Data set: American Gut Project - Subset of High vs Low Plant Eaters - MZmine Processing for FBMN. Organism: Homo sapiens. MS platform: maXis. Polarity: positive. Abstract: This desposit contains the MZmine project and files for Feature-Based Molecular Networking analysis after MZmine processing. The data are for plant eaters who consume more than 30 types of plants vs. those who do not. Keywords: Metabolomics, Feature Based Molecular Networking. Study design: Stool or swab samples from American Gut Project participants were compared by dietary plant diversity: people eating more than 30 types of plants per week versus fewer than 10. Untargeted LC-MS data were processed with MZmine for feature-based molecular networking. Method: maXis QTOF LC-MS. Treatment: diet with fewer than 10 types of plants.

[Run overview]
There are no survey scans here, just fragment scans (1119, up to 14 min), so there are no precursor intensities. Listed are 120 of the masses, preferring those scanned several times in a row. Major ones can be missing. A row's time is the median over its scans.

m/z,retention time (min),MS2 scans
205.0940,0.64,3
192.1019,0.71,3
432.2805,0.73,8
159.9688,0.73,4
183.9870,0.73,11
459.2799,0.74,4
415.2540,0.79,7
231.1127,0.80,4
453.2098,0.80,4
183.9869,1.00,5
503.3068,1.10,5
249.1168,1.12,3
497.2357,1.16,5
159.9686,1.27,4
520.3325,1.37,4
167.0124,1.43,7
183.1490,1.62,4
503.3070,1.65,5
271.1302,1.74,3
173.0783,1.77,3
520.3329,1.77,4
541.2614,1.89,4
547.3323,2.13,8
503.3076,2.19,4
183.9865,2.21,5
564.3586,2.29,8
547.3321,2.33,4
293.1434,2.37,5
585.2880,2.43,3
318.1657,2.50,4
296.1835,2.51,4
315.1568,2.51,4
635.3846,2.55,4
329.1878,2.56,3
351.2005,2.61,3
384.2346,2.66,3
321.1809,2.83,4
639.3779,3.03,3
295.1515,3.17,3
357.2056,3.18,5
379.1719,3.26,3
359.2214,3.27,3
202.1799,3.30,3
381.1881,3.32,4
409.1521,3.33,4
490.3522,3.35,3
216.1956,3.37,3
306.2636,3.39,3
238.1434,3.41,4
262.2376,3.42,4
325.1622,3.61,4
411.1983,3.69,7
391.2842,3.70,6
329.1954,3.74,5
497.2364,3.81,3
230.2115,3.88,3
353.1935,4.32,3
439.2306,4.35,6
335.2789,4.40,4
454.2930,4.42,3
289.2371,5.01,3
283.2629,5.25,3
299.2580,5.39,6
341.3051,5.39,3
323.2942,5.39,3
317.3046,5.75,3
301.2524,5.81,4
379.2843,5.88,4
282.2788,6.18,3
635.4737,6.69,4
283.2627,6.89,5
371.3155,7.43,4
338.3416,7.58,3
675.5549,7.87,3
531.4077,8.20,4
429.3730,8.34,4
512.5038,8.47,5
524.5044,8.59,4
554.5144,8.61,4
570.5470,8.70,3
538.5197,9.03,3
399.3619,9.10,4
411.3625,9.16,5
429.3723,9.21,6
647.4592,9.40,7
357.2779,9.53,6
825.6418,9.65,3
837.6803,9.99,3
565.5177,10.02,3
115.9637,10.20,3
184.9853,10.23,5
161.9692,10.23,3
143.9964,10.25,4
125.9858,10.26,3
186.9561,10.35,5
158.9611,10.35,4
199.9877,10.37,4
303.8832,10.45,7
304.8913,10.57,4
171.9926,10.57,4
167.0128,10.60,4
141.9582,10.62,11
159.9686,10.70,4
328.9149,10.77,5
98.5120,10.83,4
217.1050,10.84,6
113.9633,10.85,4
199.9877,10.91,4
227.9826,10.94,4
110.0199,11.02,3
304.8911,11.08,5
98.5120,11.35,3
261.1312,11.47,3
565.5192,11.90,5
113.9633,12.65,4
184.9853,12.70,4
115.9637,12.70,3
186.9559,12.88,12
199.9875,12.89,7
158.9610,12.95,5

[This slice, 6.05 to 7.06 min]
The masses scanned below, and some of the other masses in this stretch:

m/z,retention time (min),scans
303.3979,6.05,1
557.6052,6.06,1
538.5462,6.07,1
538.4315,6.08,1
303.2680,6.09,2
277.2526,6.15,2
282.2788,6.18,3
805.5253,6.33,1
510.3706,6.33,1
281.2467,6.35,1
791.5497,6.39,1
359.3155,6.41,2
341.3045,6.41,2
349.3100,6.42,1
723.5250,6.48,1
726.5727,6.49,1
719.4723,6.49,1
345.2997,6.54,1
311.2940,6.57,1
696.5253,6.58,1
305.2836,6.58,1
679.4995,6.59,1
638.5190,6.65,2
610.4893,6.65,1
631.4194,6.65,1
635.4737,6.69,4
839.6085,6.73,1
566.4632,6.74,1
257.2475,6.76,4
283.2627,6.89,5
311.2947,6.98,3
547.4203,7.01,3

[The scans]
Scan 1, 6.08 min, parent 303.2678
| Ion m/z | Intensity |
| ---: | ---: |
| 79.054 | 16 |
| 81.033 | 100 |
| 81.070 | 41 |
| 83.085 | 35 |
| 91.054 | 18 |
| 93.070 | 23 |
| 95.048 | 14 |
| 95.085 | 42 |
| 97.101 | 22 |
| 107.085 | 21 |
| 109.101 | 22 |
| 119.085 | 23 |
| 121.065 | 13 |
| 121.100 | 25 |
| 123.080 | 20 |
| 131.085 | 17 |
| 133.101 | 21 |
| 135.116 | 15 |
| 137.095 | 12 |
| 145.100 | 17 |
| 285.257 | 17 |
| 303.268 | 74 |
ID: Composition C21H35O+; not identified further.
Possible structures for C21H34O [M+H]+ (probability): 11% 2-[(8Z,11Z)-heptadeca-8,11-dienyl]furan, CCCCCC=CCC=CCCCCCCCc1ccco1 | 89% something else
Annotated peaks: 303.268 = precursor | 285.257 = C21H33+ (H2O lost) | 145.100 = C11H13+ | 137.095 = C9H13O+ | 135.116 = C10H15+ | 133.101 = C10H13+ | 131.085 = C10H11+ | 123.080 = C8H11O+ | 121.100 = C9H13+ | 121.065 = C8H9O+ | 119.085 = C9H11+ | 109.101 = C8H13+ | 107.085 = C8H11+ | 97.101 = C7H13+ | 95.085 = C7H11+ | 95.048 = C6H7O+ | 93.070 = C7H9+ | 91.054 = C7H7+ | 83.085 = C6H11+ | 81.070 = C6H9+ | 81.033 = C5H5O+ | 79.054 = C6H7+

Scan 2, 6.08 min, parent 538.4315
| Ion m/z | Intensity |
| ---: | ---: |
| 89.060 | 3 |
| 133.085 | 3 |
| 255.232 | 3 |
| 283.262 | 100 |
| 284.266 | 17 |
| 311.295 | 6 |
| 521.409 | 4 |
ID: [M+NH4]+ of C28H56O8; probably CCCCCCCCCCCCCCCC(=O)OCCOCCOCCOCCOCCOCCO or a near isomer. Class: Fatty Acyls.
Annotated peaks: 283.262 = C18H35O2+

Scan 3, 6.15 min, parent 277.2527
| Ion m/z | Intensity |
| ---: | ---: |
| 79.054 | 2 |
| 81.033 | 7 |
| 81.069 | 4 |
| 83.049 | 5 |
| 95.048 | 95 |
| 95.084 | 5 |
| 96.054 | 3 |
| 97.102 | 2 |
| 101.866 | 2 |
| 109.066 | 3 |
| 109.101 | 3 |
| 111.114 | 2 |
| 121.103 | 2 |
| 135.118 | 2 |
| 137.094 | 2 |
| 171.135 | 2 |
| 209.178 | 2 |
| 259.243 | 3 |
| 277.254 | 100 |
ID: Candidate ion formulas, none certain: C19H33O+, score 0.89. Assuming C19H33O+: fragments: 95.048 C6H7O+, 83.049 C5H7O+, 81.033 C5H5O+.

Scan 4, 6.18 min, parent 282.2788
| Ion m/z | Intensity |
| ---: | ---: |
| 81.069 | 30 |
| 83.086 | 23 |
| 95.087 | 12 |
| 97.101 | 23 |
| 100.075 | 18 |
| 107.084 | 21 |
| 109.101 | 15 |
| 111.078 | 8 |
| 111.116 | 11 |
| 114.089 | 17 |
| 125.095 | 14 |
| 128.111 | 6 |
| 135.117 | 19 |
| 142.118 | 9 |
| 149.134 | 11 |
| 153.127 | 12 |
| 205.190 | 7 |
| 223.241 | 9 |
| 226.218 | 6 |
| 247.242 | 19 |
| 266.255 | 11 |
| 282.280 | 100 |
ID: Tentatively the lipid FA 18:1 amide (C18H35NO, [M+H]+).
Annotated peaks: 282.280 = precursor | 247.242 = C18H31+ (H2O + NH3 lost) | 223.241 = C16H31+ (C2H5NO lost) | 153.127 = C10H17O+ | 135.117 = C10H15+ | 125.095 = C8H13O+ | 111.116 = C8H15+ | 109.101 = C8H13+ | 100.075 = C5H10NO+ | 97.101 = C7H13+ | 83.086 = C6H11+ | 81.069 = C6H9+

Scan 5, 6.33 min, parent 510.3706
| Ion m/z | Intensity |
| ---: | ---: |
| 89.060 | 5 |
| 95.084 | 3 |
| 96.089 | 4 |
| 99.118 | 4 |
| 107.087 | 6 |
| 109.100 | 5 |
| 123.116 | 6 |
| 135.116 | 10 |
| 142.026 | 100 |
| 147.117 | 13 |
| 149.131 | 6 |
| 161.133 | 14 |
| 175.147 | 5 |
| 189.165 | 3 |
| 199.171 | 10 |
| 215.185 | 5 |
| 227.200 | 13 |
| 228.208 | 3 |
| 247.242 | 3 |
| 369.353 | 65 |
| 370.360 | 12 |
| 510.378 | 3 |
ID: [M+H]+ of C29H52NO4P; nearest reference CC(C)CCCC(C)C1CCC2C3CC=C4CC(OP(=O)(O)OCCN)CCC4(C)C3CCC12C, or a close isomer.
Annotated peaks: 369.353 = C27H45+ | 247.242 = C18H31+ | 175.147 = C13H19+ | 147.117 = C11H15+ | 142.026 = C2H9NO4P+ | 135.116 = C10H15+ | 123.116 = C9H15+

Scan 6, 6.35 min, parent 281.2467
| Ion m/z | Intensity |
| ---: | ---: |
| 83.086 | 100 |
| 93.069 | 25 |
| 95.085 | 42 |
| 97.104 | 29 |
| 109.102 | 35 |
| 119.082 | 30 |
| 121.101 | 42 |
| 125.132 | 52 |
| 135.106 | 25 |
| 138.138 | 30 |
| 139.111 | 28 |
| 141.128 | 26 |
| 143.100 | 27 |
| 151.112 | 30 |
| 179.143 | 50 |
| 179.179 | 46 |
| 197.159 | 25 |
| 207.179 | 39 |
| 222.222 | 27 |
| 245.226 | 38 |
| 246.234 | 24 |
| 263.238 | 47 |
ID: Composition C18H33O2+; not identified further.

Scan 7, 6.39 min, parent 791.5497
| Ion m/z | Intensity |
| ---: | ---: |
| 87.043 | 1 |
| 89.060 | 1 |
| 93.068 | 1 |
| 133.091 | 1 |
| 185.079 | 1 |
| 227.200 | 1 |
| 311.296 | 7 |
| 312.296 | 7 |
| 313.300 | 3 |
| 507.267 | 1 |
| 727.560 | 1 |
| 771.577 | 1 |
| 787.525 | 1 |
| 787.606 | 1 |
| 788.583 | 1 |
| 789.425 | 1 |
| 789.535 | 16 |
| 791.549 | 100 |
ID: Tentative composition C40H80NaO13+. This ion alone may not settle the call.

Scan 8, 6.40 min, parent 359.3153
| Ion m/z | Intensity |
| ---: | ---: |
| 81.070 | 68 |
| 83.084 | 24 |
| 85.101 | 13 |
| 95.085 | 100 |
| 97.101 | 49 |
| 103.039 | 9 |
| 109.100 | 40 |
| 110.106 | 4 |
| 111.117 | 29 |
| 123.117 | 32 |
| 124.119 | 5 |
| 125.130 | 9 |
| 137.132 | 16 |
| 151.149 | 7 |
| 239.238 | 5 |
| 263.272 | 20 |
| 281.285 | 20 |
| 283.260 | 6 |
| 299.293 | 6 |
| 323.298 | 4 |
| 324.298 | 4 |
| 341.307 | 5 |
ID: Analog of 2,4-dihydroxyheptadecyl acetate (CCCCCCCCCCCCCC(O)CC(O)COC(C)=O); mass difference +28.0313, +C2H4. So [M+H]+ of C21H42O4. Reads as C2H4 more (chain two carbons longer, or two methyls). The formula is firmer than the structure.
Annotated peaks: 263.272 = C19H35+ | 137.132 = C10H17+ | 123.117 = C9H15+ | 111.117 = C8H15+ | 109.100 = C8H13+ | 103.039 = C4H7O3+ | 97.101 = C7H13+ | 95.085 = C7H11+ | 83.084 = C6H11+ | 81.070 = C6H9+

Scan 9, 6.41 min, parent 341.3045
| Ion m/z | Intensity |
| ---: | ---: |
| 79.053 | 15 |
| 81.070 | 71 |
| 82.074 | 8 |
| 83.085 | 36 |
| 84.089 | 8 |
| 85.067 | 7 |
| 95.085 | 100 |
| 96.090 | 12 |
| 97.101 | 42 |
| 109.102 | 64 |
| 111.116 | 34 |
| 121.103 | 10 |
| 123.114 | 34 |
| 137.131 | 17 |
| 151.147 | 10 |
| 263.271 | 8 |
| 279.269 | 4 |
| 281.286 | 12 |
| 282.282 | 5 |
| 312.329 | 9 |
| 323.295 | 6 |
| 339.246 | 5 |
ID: Elutes with scan 8, and together they fit one molecule, C21H42O4, as [M+H]+ there and [M+H-H2O]+ here. The ion is then C21H41O3+.
Annotated peaks: 323.295 = C21H39O2+ (H2O lost) | 111.116 = C8H15+ | 97.101 = C7H13+ | 95.085 = C7H11+ | 83.085 = C6H11+ | 81.070 = C6H9+ | 79.053 = C6H7+

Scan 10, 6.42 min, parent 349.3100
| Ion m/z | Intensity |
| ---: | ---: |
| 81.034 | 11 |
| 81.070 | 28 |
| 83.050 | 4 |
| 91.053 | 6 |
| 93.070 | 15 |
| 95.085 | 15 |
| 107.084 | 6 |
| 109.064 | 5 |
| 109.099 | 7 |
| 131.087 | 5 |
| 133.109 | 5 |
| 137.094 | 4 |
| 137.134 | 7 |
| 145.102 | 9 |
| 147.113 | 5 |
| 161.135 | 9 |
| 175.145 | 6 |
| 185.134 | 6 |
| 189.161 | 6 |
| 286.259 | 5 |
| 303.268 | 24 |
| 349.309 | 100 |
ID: Composition C23H41O2+; not identified further.

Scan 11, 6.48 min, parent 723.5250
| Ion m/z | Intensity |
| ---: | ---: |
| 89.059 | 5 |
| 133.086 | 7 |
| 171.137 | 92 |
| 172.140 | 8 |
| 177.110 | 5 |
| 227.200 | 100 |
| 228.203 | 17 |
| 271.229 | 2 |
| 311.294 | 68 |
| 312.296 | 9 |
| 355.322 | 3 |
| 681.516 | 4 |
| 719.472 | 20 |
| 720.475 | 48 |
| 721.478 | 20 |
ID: Tentatively CCCCCCCCCCCC(=O)OCCOCCOCCOCCOCCOCCOCCOCCOCCOC(=O)CCCCCCC or a related isomer (C38H74O12, [M+H]+).
Annotated peaks: 681.516 = C36H73O11+ (C2H2O lost) | 311.294 = C20H39O2+ | 227.200 = C14H27O2+ | 171.137 = C10H19O2+ | 133.086 = C6H13O3+ | 89.059 = C4H9O2+

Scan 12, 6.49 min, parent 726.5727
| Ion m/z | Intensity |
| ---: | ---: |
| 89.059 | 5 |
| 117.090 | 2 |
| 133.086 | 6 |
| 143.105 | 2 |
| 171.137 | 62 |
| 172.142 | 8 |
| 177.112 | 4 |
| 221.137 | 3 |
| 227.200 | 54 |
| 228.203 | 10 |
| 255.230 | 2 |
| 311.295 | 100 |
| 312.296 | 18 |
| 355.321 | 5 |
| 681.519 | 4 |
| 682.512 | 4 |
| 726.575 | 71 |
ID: C38H80NO11+; most likely C38H76O11 as [M+NH4]+. No structure assigned. Class: Fatty Acyls.
Possible structures for C38H76O11 [M+NH4]+ (probability): 49% CCCCCCCCCCCCCCCCCC(=O)OCCOCCOCCOCCOCCOCCOCCOCCOCCOCC | 10% CCCCCCCCCCCCOCCOCCOCCOCCOCCOCCOCCOCCOCCOC(=O)CCCCCCC | 9% CCCCCCCCC=CCCCCCCCCOCCOCCOCCOCCOCCOCCOCCOCCOCCOCCO | 3% CCCCCCCCCCCC(=O)OCCOCCOCCOCCOCCOCCOCCOCCOCCOCCCCCCCC | 29% something else
Annotated peaks: 726.575 = precursor | 682.512 = C35H72NO11+ (C3H8 lost) | 355.321 = C22H43O3+ | 311.295 = C20H39O2+ | 227.200 = C14H27O2+ | 171.137 = C10H19O2+

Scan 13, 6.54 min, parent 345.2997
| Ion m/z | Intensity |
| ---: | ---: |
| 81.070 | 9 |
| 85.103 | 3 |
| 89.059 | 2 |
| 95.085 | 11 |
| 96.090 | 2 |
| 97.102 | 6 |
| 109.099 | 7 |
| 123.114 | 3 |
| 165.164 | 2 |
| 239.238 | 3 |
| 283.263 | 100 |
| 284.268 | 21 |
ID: Tentatively 2-(2-hydroxyethoxy)ethyl hexadecanoate, CCCCCCCCCCCCCCCC(=O)OCCOCCO or a related isomer (C20H40O4, [M+H]+). Class: Fatty Acyls. A better scan would help confirm this.
Annotated peaks: 283.263 = C18H35O2+ (C2H6O2 lost) | 97.102 = C7H13+ | 95.085 = C7H11+ | 81.070 = C6H9+

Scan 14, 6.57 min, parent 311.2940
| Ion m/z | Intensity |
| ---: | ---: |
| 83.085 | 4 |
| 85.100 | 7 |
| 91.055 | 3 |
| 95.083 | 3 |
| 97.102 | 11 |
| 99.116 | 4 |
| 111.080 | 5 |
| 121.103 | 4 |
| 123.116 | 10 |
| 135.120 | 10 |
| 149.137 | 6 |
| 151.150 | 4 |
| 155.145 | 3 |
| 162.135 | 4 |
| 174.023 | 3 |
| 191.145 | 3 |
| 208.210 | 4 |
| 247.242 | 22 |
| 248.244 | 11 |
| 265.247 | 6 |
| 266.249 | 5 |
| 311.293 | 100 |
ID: C20H39O2+; most likely C20H38O2 as [M+H]+. No structure assigned.

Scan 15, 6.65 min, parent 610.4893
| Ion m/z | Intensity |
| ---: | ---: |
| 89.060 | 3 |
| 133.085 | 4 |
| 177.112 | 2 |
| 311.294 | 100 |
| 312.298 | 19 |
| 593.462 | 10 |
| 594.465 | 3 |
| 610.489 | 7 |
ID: Tentatively CCCCCCCCCCCCCCCCCC(=O)OCCOCCOCCOCCOCCOCCOCCO or a related isomer (C32H64O9, [M+NH4]+).
Annotated peaks: 610.489 = precursor | 593.462 = C32H65O9+ (NH3 lost) | 311.294 = C20H39O2+

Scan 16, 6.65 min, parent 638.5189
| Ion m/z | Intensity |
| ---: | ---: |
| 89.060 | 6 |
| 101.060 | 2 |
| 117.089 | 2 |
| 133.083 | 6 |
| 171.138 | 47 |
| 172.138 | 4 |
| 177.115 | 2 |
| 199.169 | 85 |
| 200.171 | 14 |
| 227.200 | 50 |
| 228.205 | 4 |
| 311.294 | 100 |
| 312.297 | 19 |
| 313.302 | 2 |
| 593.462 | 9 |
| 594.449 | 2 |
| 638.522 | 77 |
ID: [M+NH4]+ of C34H68O9; probably CCCCCCCCCCCCCCCCCC(=O)OCCOCCOCCOCCOCCOCCOCCOCC or a near isomer.
Annotated peaks: 638.522 = precursor | 593.462 = C32H65O9+ (C2H7N lost) | 311.294 = C20H39O2+ | 227.200 = C14H27O2+ | 199.169 = C12H23O2+ | 171.138 = C10H19O2+

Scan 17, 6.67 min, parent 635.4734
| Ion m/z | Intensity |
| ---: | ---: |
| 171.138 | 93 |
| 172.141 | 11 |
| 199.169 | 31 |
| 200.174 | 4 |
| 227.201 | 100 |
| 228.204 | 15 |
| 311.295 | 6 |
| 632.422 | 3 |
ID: Tentatively CCCCCCCCCCCC(=O)OCCOCCOCCOCCOCCOCCOCCOC(=O)CCCCCCC or a related isomer (C34H66O10, [M+H]+).
Annotated peaks: 311.295 = C20H39O2+ | 227.201 = C14H27O2+ | 199.169 = C12H23O2+ | 171.138 = C10H19O2+

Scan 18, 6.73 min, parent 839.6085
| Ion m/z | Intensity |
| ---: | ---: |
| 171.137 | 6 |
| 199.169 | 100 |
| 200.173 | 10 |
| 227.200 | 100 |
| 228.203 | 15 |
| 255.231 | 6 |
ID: [M+H]+ of C44H86O14; probably CCCCCCCCCCCC(=O)OCCOCCOCCOCCOCCOCCOCCOCCOCCOCCOCCOC(=O)CCCCCCCCC or a near isomer.
Annotated peaks: 255.231 = C16H31O2+ | 227.200 = C14H27O2+ | 199.169 = C12H23O2+ | 171.137 = C10H19O2+

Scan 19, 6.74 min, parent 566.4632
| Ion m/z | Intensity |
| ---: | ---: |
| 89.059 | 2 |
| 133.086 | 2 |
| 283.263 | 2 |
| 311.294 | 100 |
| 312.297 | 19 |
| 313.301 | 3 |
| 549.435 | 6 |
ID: [M+NH4]+ of C30H60O8; probably CCCCCCCCCCCCCCCCCC(=O)OCCOCCOCCOCCOCCOCCO or a near isomer.
Annotated peaks: 549.435 = C30H61O8+ (NH3 lost) | 311.294 = C20H39O2+

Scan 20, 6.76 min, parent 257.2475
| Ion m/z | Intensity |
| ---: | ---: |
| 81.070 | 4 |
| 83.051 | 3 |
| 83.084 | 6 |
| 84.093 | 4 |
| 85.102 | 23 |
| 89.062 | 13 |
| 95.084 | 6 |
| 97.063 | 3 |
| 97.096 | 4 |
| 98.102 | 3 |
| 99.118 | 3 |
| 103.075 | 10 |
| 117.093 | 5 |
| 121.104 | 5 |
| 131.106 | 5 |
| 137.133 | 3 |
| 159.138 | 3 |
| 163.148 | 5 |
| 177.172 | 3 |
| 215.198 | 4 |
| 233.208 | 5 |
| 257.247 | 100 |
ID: Composition C16H33O2+; not identified further.

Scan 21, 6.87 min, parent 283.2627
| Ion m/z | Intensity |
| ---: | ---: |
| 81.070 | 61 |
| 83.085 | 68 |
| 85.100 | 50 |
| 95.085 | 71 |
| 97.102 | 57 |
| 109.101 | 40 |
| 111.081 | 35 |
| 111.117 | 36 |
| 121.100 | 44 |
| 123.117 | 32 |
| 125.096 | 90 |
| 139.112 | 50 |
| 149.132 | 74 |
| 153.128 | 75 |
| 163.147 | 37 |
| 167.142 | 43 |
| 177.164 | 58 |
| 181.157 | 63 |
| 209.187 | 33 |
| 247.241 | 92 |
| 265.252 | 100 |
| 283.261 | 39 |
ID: Composition C18H35O2+; not identified further.
Annotated peaks: 283.261 = precursor | 265.252 = C18H33O+ (H2O lost) | 247.241 = C18H31+ (2 H2O lost) | 149.132 = C11H17+ | 139.112 = C9H15O+ | 125.096 = C8H13O+ | 123.117 = C9H15+ | 121.100 = C9H13+ | 111.117 = C8H15+ | 111.081 = C7H11O+ | 109.101 = C8H13+ | 97.102 = C7H13+ | 95.085 = C7H11+ | 85.100 = C6H13+ | 83.085 = C6H11+ | 81.070 = C6H9+

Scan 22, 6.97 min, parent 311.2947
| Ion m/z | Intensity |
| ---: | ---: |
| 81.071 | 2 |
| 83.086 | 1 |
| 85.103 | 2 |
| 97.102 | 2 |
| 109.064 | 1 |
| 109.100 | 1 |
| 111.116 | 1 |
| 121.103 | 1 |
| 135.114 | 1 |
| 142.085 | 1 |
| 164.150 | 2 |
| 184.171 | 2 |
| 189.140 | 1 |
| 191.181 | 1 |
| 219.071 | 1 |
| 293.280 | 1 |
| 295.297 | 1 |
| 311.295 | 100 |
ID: C20H39O2+; most likely C20H38O2 as [M+H]+. No structure assigned.

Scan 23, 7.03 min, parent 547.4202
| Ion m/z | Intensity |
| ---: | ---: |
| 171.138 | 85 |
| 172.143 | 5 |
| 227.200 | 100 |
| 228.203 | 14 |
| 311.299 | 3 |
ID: Tentatively CCCCCCCCCCCC(=O)OCCOCCOCCOCCOCCOC(=O)CCCCCCC or a related isomer (C30H58O8, [M+H]+). Class: Glycerolipids.
Annotated peaks: 227.200 = C14H27O2+ | 171.138 = C10H19O2+

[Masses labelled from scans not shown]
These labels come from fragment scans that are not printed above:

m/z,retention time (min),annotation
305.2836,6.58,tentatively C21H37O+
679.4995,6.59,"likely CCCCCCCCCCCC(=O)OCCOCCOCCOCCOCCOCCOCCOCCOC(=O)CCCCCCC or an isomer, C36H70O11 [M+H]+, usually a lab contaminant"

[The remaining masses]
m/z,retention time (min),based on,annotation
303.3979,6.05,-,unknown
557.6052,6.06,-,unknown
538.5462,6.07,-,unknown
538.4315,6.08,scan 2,"likely CCCCCCCCCCCCCCCC(=O)OCCOCCOCCOCCOCCOCCO or an isomer, C28H56O8 [M+NH4]+, usually a lab contaminant"
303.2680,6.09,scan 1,C21H35O+
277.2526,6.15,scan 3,unknown
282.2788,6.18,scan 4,"tentatively FA 18:1 amide, C18H35NO [M+H]+, usually a lab contaminant"
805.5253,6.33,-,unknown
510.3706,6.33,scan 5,"tentatively CC(C)CCCC(C)C1CCC2C3CC=C4CC(OP(=O)(O)OCCN)CCC4(C)C3CCC12C or an isomer, C29H52NO4P [M+H]+"
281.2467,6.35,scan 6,probably C18H33O2+
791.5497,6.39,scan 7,tentatively C40H80NaO13+
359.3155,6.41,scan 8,probably C21H42O4 [M+H]+
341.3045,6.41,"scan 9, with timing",probably [M+H-H2O]+ of the molecule that gives 359.3155 (C21H42O4)
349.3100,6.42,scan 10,probably C23H41O2+
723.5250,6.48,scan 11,"tentatively CCCCCCCCCCCC(=O)OCCOCCOCCOCCOCCOCCOCCOCCOCCOC(=O)CCCCCCC or an isomer, C38H74O12 [M+H]+, usually a lab contaminant"
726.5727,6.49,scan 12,probably C38H76O11 [M+NH4]+
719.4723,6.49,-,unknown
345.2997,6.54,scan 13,"tentatively 2-(2-hydroxyethoxy)ethyl hexadecanoate or an isomer, C20H40O4 [M+H]+, usually a lab contaminant"
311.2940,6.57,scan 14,probably C20H38O2 [M+H]+
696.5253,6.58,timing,"probably [M+NH4]+ of the molecule that gives 679.4995 (C36H70O11), usually a lab contaminant"
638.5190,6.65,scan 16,"likely CCCCCCCCCCCCCCCCCC(=O)OCCOCCOCCOCCOCCOCCOCCOCC or an isomer, C34H68O9 [M+NH4]+, usually a lab contaminant"
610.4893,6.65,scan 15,"tentatively CCCCCCCCCCCCCCCCCC(=O)OCCOCCOCCOCCOCCOCCOCCO or an isomer, C32H64O9 [M+NH4]+, usually a lab contaminant"
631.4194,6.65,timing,"probably [M+K]+ of the molecule that gives 610.4893 (tentatively CCCCCCCCCCCCCCCCCC(=O)OCCOCCOCCOCCOCCOCCOCCO or an isomer), usually a lab contaminant"
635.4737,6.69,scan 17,"tentatively CCCCCCCCCCCC(=O)OCCOCCOCCOCCOCCOCCOCCOC(=O)CCCCCCC or an isomer, C34H66O10 [M+H]+, usually a lab contaminant"
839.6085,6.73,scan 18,"likely CCCCCCCCCCCC(=O)OCCOCCOCCOCCOCCOCCOCCOCCOCCOCCOCCOC(=O)CCCCCCCCC or an isomer, C44H86O14 [M+H]+, usually a lab contaminant"
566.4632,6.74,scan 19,"likely CCCCCCCCCCCCCCCCCC(=O)OCCOCCOCCOCCOCCOCCO or an isomer, C30H60O8 [M+NH4]+, usually a lab contaminant"
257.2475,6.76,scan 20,probably C16H33O2+
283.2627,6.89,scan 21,C18H35O2+
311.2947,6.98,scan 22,probably C20H38O2 [M+H]+
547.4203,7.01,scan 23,"tentatively CCCCCCCCCCCC(=O)OCCOCCOCCOCCOCCOC(=O)CCCCCCC or an isomer, C30H58O8 [M+H]+, usually a lab contaminant"

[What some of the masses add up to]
- At 6.41 min, 2 masses probably come from one molecule, C21H42O4: 359.3155 [M+H]+ and 341.3045 [M+H-H2O]+.
- At 6.59 min, 2 masses probably come from one molecule, likely CCCCCCCCCCCC(=O)OCCOCCOCCOCCOCCOCCOCCOCCOC(=O)CCCCCCC or an isomer (C36H70O11), usually a lab contaminant: 679.4995 [M+H]+ and 696.5253 [M+NH4]+.
- At 6.65 min, 2 masses probably come from one molecule, tentatively CCCCCCCCCCCCCCCCCC(=O)OCCOCCOCCOCCOCCOCCOCCO or an isomer (C32H64O9), usually a lab contaminant: 610.4893 [M+NH4]+ and 631.4194 [M+K]+.